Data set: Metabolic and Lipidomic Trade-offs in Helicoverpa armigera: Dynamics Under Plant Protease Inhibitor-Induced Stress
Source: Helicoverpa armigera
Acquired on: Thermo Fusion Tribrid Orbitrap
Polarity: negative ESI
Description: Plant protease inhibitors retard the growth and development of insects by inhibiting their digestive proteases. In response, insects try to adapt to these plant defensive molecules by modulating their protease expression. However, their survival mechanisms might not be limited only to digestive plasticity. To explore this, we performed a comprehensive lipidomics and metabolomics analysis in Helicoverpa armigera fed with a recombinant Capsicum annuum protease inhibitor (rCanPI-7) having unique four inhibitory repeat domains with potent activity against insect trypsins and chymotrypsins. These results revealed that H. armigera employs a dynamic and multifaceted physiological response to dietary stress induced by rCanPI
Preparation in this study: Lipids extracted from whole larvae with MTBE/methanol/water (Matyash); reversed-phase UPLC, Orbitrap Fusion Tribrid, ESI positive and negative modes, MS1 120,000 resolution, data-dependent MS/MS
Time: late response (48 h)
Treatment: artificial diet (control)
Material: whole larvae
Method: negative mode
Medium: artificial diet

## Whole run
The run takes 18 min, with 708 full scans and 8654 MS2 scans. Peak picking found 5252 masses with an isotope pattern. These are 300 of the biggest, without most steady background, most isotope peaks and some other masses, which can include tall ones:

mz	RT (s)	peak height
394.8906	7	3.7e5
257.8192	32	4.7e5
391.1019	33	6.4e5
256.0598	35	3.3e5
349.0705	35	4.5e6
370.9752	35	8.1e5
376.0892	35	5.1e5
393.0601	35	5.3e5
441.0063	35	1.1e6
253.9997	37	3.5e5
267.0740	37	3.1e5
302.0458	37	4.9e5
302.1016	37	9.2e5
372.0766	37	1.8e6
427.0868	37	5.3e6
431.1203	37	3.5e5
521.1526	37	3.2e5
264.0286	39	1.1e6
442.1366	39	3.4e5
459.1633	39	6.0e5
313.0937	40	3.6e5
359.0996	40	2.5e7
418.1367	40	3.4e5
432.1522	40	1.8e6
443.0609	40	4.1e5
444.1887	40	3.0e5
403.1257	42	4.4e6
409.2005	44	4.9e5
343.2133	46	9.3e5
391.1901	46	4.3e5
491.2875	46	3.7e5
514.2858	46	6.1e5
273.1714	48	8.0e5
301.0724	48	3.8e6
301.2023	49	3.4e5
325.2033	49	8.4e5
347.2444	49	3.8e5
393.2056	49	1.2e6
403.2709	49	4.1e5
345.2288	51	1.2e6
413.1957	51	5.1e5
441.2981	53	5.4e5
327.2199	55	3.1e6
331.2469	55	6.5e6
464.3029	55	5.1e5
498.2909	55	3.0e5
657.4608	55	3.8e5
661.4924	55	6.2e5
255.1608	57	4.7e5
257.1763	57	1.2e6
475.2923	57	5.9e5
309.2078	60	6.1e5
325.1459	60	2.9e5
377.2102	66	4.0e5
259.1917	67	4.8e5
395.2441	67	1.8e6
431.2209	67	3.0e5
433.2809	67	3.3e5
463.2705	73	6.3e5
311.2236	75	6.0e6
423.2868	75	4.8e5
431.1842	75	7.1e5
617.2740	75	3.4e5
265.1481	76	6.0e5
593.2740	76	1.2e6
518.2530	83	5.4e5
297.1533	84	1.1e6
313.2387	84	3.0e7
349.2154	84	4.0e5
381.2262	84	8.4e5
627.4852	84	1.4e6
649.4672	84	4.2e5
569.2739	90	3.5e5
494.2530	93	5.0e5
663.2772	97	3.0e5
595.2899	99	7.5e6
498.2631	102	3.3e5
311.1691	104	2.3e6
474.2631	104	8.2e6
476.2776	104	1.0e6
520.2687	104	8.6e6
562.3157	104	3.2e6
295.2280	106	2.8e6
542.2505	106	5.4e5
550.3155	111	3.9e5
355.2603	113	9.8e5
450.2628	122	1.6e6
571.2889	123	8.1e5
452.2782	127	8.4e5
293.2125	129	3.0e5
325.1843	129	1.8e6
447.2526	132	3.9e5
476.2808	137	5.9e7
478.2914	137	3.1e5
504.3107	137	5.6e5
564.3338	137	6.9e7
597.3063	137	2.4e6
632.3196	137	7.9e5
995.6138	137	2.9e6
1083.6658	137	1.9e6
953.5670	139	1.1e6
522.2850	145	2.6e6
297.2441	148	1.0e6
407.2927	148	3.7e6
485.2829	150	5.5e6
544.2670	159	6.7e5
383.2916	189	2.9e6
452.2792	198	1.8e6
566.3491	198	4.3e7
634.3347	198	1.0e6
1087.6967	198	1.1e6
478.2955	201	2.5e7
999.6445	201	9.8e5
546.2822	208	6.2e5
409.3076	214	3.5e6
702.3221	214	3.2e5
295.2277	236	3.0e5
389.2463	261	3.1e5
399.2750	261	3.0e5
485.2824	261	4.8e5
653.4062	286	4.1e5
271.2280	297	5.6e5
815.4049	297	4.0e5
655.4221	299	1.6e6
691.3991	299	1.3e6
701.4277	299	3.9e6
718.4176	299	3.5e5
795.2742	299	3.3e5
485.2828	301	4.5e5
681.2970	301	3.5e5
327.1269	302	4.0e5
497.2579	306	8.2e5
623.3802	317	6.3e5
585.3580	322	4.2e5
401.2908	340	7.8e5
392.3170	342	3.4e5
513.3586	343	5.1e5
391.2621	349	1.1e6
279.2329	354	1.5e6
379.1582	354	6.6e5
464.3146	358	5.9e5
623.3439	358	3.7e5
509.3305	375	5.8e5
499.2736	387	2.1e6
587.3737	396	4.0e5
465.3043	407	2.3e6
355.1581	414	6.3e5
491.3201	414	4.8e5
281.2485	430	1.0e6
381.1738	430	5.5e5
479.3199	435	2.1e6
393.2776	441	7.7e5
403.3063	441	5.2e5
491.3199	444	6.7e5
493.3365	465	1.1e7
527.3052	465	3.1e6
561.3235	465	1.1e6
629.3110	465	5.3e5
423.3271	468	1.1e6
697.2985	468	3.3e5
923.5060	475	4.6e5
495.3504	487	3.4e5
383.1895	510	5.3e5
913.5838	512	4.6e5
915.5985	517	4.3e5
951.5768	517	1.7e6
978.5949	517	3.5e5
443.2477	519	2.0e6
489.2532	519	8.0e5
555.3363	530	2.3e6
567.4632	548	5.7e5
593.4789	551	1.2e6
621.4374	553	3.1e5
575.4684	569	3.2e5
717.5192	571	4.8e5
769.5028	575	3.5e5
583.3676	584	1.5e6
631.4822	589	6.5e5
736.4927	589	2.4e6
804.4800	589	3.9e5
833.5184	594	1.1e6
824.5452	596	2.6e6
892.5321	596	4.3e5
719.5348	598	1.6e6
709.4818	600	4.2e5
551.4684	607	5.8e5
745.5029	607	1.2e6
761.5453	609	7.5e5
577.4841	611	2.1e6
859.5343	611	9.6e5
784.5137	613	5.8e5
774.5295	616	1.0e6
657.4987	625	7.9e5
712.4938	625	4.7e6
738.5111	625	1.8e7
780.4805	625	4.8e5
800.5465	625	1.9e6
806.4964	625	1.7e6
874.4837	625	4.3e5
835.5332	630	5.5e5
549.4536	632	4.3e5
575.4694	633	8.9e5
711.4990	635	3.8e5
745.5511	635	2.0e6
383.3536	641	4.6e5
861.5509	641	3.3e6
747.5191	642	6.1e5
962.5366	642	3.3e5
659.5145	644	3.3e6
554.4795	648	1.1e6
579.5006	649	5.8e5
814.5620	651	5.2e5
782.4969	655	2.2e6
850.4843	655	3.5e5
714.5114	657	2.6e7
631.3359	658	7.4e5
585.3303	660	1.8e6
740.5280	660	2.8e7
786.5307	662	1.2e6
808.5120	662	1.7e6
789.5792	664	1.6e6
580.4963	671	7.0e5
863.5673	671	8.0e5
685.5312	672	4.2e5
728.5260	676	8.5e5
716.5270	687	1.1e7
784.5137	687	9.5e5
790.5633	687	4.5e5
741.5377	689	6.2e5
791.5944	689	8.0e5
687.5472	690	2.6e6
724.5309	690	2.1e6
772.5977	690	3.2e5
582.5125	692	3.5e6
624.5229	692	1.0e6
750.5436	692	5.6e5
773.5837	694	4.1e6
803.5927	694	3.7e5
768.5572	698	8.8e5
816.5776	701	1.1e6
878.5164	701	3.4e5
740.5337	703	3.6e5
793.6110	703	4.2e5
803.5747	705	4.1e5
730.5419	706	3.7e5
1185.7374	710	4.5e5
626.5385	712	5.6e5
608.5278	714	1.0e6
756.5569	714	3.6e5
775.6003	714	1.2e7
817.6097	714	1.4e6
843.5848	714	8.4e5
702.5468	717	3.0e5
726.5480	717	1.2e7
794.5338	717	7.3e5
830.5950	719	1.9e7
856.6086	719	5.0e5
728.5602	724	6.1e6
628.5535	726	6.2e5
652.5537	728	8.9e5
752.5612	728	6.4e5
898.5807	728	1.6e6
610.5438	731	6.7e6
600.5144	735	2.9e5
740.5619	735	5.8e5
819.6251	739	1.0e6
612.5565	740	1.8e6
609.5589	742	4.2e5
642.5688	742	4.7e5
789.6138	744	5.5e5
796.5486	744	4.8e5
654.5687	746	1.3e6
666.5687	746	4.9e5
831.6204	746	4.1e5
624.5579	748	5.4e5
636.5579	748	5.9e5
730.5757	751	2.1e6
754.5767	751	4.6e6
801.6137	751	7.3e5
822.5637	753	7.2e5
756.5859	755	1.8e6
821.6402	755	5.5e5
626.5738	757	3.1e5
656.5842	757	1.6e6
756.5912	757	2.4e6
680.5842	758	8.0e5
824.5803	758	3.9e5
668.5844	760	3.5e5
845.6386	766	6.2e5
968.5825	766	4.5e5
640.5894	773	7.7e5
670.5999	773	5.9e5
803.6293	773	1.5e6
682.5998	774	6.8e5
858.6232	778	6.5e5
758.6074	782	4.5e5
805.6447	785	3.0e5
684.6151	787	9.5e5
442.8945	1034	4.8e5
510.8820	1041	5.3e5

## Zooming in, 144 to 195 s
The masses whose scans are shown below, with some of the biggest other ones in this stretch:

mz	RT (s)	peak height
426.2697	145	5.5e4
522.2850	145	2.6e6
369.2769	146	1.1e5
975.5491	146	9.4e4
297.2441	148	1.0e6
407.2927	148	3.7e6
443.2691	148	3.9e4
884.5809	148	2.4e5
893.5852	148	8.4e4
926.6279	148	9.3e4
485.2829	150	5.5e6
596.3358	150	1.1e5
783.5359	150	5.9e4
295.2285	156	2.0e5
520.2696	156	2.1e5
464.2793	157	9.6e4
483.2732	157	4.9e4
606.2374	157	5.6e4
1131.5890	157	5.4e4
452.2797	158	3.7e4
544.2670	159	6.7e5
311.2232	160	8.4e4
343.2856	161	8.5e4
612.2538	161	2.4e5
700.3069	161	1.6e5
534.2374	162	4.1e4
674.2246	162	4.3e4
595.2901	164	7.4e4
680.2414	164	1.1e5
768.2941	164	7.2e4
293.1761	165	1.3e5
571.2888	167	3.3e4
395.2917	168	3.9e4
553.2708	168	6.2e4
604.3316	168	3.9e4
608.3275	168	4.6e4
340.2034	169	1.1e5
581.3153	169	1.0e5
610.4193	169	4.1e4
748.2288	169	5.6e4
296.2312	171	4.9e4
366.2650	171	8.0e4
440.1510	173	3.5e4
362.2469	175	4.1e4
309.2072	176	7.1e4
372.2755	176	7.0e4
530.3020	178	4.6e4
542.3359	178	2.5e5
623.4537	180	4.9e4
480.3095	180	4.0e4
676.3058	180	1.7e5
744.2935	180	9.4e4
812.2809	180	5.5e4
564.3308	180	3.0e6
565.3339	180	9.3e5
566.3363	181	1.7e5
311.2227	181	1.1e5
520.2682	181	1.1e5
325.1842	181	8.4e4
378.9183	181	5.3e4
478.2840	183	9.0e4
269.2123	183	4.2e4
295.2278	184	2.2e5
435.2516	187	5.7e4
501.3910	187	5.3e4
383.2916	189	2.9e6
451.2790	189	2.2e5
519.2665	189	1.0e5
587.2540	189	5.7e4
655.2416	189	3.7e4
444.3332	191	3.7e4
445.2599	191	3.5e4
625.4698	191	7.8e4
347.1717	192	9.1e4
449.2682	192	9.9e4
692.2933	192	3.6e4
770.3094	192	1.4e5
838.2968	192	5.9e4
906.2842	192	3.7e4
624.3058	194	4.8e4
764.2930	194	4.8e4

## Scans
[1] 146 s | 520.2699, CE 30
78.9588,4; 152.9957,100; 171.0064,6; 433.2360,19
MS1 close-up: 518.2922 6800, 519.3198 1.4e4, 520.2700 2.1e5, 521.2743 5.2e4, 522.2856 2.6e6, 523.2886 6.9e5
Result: C24H44NO9P, seen as [M-H]-: LPS 18:2.

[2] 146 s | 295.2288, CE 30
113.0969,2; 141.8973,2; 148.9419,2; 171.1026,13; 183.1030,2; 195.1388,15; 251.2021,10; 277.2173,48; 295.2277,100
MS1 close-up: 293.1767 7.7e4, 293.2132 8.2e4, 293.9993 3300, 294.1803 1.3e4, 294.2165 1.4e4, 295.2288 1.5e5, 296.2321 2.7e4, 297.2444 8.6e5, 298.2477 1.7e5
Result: The ion is C18H31O3-. Confidence 1.00. Class: Fatty Acyls.

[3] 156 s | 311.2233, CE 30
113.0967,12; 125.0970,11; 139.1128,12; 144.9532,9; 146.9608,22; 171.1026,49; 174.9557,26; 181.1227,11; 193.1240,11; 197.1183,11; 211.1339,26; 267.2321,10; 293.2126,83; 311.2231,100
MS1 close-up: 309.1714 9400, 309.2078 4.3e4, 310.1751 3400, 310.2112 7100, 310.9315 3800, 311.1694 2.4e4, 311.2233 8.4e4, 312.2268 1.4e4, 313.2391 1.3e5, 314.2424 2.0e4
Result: The ion is C18H31O4-. Confidence 1.00. Class: Fatty Acyls. May be an in-source fragment.

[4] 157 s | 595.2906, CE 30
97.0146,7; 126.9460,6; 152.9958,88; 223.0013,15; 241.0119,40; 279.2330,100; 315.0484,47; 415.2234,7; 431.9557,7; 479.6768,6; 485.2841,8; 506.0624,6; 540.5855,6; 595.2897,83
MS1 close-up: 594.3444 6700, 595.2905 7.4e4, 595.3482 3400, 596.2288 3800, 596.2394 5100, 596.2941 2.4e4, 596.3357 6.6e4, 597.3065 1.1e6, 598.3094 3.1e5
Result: [M-H]- of LPI 18:2, C27H49O12P (rule-based lipid annotation).

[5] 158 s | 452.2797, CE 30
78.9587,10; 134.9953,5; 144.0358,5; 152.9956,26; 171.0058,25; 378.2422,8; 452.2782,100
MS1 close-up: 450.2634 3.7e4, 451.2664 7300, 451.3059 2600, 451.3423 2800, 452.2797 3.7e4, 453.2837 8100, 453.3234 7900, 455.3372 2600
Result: The ion is C21H43NO7P-. Confidence 1.00. Class: Glycerophospholipids.

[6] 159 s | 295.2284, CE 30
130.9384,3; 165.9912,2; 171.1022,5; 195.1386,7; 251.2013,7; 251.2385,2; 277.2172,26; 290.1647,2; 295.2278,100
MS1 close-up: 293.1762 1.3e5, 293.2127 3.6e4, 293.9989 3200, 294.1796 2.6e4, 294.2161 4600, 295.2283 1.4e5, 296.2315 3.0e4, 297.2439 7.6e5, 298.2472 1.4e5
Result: Fragments: 277.2172 C18H29O2-, 251.2013 C16H27O2-, 195.1386 C12H19O2-. The ion is C18H31O3-. Confidence 1.00.

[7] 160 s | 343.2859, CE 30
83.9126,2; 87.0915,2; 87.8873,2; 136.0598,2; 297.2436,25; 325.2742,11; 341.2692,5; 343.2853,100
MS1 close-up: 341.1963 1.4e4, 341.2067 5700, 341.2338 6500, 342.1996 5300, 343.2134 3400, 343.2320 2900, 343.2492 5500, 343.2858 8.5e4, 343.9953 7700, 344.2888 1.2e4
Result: Fragments: 325.2742 C20H37O3-, 297.2436 C18H33O3-. Ion C20H39O4-, likely [M-H]- of C20H40O4; structure open. Confidence 0.98.
Structure candidates for C20H40O4 [M-H]-, most likely first: 0.07 9-ethoxy-10-hydroxyoctadecanoic acid, CCCCCCCCC(O)C(CCCCCCCC(=O)O)OCC; 0.05 ethyl 10,18-dihydroxyoctadecanoate, CCOC(=O)CCCCCCCCC(O)CCCCCCCCO; 0.04 CC(O)C(O)CCCCCCCCCCCCCCCCC(=O)O (in silico); 0.03 CCCCCCCCC(OCC)C(O)CCCCCCCC(=O)O (in silico); 0.81 not listed

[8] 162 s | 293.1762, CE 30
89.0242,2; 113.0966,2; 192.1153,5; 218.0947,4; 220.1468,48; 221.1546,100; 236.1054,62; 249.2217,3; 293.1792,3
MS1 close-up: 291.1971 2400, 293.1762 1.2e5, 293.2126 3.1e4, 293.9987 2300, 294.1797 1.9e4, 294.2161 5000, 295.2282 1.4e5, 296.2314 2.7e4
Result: Level 4: C17H25O4-.

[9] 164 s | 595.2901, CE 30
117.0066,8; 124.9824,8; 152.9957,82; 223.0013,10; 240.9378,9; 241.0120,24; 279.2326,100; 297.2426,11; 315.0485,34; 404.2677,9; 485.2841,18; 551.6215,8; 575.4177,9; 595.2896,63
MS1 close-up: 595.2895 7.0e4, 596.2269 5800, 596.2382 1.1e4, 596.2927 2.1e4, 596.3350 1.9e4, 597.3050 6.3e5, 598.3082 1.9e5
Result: LPI 18:2, C27H49O12P, [M-H]-; lysophosphatidylinositol by its class-specific fragments. The chain is known only by its carbons and double bonds.

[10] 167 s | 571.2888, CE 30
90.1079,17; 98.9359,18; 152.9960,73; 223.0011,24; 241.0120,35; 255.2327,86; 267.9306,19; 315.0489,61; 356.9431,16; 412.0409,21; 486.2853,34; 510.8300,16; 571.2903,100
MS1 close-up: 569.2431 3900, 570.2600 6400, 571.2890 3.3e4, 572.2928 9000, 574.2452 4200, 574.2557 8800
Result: Assigned ions: 315.0489 C9H16O10P-, 255.2327 C16H31O2-, 152.9960 C3H6O5P-. Level 3: LPI 16:0 | C25H49O12P | [M-H]-. Branching and the place of the chain on the backbone are not determined.

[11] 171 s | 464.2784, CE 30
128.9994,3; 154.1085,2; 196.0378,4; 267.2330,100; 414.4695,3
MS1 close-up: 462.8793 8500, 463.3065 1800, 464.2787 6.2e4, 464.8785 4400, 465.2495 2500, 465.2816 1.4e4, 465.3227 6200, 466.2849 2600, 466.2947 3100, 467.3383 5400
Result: Level 3: LPE 17:1 | C22H44NO7P | [M-H]-.

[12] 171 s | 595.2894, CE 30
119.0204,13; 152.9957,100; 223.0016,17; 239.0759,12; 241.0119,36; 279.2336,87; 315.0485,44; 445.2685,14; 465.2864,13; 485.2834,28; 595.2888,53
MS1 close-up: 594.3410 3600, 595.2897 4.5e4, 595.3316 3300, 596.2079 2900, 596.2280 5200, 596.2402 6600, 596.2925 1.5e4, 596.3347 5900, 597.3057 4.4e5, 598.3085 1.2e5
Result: Fragment formulas: 279.2336 C18H31O2-, 152.9957 C3H6O5P-. Fragments are those of a lysophosphatidylinositol. Mass fits LPI 18:2, C27H49O12P, as [M-H]-.

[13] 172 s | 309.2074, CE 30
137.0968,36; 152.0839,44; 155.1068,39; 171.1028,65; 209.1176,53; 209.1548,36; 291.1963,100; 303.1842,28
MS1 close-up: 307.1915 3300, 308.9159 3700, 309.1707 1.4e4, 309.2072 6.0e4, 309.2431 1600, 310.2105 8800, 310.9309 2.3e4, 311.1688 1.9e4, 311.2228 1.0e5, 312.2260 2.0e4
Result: The ion is C18H29O4-. Confidence 1.00.

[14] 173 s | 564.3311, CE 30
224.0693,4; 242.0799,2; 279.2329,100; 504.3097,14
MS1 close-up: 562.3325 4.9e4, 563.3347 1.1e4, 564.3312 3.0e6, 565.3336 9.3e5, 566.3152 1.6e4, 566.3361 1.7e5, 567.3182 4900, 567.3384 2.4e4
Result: Assigned ions: 504.3097 C25H47NO7P-, 279.2329 C18H31O2-. Ion C27H51NO9P-, likely [M+HCOO]- of C26H50NO7P; structure open. Confidence 1.00. Class: Glycerophospholipids.

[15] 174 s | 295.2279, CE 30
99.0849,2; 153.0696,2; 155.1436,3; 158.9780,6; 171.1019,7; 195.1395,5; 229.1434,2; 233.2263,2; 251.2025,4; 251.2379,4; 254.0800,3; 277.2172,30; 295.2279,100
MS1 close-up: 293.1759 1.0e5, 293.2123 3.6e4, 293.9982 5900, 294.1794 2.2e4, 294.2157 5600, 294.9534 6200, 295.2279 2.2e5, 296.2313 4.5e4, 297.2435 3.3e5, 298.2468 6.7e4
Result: The ion is C18H31O3-. Confidence 1.00. Class: Fatty Acyls.

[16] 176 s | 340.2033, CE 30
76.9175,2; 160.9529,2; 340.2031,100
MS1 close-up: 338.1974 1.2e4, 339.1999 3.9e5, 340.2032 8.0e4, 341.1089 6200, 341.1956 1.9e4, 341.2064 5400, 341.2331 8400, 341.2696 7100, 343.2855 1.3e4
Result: Ion formula probably C19H31O3S-. The selected precursor is its M+1 isotope peak.

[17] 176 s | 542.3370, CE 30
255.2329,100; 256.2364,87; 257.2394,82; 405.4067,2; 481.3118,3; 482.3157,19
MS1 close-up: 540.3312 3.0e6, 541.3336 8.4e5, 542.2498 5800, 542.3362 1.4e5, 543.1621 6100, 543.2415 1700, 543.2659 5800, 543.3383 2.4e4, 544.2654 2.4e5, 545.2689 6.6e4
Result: Losses from the precursor: C2H4O2 to 482.3157. Likely the lipid LPC 16:0 (C24H50NO7P, [M+HCOO]-). The selected precursor is its M+2 isotope peak. Confidence 0.80.

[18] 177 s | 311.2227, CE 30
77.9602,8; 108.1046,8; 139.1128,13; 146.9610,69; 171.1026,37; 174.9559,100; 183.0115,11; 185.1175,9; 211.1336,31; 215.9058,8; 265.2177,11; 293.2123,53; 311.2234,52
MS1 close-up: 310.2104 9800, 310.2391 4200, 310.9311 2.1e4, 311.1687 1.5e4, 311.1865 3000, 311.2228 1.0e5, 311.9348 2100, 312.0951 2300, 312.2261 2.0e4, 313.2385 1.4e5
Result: Losses from the precursor: H2O to 293.2123, CH2O2 to 265.2177. Ion formula probably C18H31O4-. May be an in-source fragment.

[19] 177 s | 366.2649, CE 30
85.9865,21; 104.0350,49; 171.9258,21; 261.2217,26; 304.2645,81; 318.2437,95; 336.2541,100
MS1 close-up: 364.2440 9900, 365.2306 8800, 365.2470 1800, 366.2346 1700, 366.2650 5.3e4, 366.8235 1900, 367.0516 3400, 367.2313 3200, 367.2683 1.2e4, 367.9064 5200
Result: Losses from the precursor: CH2O to 336.2541. Peaks explained: 336.2541 C20H34NO3-, 318.2437 C20H32NO2-. A weak lead: FA 18:2 amide of serine, C21H37NO4, [M-H]-. Confidence 0.65.

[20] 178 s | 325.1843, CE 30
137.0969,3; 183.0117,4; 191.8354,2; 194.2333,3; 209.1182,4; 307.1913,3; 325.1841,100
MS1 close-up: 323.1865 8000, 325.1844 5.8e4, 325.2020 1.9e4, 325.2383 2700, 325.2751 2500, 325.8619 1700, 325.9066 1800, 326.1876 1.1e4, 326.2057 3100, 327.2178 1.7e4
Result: Ion C18H29O3S-, likely [M-H]- of C18H30O3S; structure open. Confidence 0.86. Class: Benzene and substituted derivatives. This scan alone may not settle the call.
Structure candidates for C18H30O3S [M-H]-, most likely first: 0.39 Dodecylbenzenesulfonic acid, CCCCCCCCCCCCc1ccc(S(=O)(=O)O)cc1; 0.09 4-dodecan-3-ylbenzenesulfonic acid, CCCCCCCCCC(CC)c1ccc(S(=O)(=O)O)cc1; 0.03 4-dodecan-2-ylbenzenesulfonic acid, CCCCCCCCCCC(C)c1ccc(S(=O)(=O)O)cc1; 0.49 not listed

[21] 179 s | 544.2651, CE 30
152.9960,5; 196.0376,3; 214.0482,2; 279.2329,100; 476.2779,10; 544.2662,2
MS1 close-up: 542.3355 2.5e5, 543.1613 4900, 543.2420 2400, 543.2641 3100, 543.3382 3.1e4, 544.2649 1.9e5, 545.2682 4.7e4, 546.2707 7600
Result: A weak lead: LPE 18:2, C23H44NO7P, [M-H+HCOONa]-. Another ion of the same compound would help confirm this. Confidence 0.64.

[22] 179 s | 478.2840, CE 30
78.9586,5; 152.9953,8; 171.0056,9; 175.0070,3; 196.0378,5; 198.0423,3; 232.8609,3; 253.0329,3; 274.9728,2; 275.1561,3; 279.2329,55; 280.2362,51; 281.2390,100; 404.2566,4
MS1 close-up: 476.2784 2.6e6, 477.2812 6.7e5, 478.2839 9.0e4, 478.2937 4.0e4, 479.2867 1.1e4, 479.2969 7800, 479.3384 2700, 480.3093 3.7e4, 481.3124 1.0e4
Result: A weak lead: LPE 18:2, C23H44NO7P, [M-H]-. The selected precursor is its M+2 isotope peak. Confidence 0.57.

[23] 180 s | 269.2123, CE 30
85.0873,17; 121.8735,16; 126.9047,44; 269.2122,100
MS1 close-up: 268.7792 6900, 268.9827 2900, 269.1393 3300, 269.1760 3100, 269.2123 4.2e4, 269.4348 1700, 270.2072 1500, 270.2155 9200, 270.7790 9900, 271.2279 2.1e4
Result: Ion formula probably C16H29O3-. This scan alone may not settle the call.

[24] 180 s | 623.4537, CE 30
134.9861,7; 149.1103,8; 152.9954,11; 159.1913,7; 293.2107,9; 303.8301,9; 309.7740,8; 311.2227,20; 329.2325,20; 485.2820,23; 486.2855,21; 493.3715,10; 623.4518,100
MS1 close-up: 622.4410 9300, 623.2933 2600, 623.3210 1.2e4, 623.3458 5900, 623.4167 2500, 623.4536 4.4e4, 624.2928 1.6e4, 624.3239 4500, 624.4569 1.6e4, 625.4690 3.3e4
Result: Ion formula probably C36H63O8-. This scan alone may not settle the call.

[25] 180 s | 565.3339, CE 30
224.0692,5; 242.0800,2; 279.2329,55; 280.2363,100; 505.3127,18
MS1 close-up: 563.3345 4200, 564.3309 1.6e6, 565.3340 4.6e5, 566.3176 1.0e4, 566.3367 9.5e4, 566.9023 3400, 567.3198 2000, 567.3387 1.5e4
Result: Losses from the precursor: C2H4O2 to 505.3127. The ion is C27H51NO9P-. The selected precursor is its M+1 isotope peak.

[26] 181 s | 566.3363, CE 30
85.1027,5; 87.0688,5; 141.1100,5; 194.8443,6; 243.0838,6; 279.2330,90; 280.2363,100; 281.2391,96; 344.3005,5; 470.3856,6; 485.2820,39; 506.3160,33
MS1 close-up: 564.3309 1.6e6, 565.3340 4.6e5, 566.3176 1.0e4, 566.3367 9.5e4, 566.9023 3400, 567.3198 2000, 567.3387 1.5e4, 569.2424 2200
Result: Losses from the precursor: C2H4O2 to 506.3160. Ion formula probably C27H51NO9P-. The selected precursor is its M+2 isotope peak. Confidence 0.90.

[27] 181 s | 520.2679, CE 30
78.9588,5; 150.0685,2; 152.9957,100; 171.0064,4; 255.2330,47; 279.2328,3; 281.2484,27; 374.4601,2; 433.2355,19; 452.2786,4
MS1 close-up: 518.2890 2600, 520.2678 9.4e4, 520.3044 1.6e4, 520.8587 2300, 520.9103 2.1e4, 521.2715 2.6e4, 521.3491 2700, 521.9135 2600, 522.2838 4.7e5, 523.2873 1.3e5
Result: A weak lead: LPS 18:2, C24H44NO9P, [M-H]-. Confidence 0.66.

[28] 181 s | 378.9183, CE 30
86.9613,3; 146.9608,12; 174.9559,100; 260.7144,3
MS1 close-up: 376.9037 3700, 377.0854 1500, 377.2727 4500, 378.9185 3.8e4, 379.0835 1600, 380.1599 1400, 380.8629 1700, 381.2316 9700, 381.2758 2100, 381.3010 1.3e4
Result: Reads as inorganic or metal-containing ion. Confidence 0.65.

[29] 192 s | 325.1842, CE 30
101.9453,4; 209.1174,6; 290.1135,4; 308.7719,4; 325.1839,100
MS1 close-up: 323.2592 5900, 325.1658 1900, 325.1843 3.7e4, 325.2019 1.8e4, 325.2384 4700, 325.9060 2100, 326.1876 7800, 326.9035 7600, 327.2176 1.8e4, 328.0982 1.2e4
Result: Ion formula probably C18H29O3S-.

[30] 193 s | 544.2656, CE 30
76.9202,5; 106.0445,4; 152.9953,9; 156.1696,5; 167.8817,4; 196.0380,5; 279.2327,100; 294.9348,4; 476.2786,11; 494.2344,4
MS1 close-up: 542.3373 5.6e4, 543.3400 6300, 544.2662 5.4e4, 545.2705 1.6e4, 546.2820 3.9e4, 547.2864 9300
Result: Likely the lipid LPE 18:2 (C23H44NO7P, [M-H+HCOONa]-). Another ion of the same compound would help confirm this. Confidence 0.74.

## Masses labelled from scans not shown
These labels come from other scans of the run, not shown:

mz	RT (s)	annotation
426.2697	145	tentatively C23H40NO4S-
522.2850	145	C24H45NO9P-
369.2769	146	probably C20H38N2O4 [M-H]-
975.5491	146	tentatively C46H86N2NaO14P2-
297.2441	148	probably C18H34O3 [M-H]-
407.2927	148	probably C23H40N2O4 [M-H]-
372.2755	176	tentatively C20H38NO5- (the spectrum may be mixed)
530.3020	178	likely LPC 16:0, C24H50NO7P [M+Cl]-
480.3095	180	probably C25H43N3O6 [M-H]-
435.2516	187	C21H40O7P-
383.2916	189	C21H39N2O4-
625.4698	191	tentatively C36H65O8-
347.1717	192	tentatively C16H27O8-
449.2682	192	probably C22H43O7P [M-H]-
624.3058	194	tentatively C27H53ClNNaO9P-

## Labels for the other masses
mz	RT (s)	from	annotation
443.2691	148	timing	probably [M+Cl]- of the molecule that gives 407.2927 (C23H40N2O4)
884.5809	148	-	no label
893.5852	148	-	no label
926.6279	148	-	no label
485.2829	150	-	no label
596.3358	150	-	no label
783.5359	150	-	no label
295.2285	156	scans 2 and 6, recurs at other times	C18H31O3- (perhaps background, or a peak's tail)
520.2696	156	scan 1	putatively LPS 18:2, C24H44NO9P [M-H]-
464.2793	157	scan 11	LPE 17:1, C22H44NO7P [M-H]-
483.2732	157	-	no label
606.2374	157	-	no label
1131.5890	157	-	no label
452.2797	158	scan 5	C21H43NO7P-
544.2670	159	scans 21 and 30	likely LPE 18:2, C23H44NO7P [M-H+HCOONa]-
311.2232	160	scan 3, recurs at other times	C18H31O4- (perhaps background, or a peak's tail)
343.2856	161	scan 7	probably C20H40O4 [M-H]-
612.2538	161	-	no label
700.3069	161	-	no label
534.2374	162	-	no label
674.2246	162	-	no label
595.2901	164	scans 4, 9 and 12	LPI 18:2, C27H49O12P [M-H]-
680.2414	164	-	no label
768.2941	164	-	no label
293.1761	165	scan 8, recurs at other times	C17H25O4- (perhaps background, or a peak's tail)
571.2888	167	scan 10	LPI 16:0, C25H49O12P [M-H]-
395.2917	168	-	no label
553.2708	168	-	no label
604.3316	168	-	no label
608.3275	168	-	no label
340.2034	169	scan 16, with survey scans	probably an isotope peak of 339.2000
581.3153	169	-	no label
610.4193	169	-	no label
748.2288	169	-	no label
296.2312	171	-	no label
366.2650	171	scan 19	tentatively FA 18:2 amide of serine, C21H37NO4 [M-H]-
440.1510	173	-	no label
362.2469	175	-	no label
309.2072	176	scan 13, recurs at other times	C18H29O4- (perhaps background, or a peak's tail)
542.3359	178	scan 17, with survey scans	probably an isotope peak of 540.3312
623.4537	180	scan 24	tentatively C36H63O8-
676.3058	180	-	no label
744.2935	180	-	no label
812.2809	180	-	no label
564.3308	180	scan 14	probably C26H50NO7P [M+HCOO]-
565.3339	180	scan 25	perhaps an isotope peak of C27H51NO9P-
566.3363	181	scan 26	perhaps an isotope peak of C27H51NO9P-
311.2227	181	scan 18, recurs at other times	tentatively C18H31O4- (perhaps background, or a peak's tail)
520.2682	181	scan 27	tentatively LPS 18:2, C24H44NO9P [M-H]-
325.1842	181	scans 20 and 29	probably C18H30O3S [M-H]-
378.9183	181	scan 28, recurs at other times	probably an inorganic or metal-containing ion (perhaps background, or a peak's tail)
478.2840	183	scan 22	perhaps an isotope peak of C23H43NO7P-
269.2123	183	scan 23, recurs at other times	tentatively C16H29O3- (perhaps background, or a peak's tail)
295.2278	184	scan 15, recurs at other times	C18H31O3- (perhaps background, or a peak's tail)
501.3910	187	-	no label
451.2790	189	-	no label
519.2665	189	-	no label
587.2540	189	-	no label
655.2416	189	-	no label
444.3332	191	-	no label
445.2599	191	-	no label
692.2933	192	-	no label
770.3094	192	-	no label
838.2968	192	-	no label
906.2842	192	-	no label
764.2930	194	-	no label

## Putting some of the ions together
- At 148 s, 2 masses probably come from one molecule, C23H40N2O4: 407.2927 [M-H]- and 443.2691 [M+Cl]-.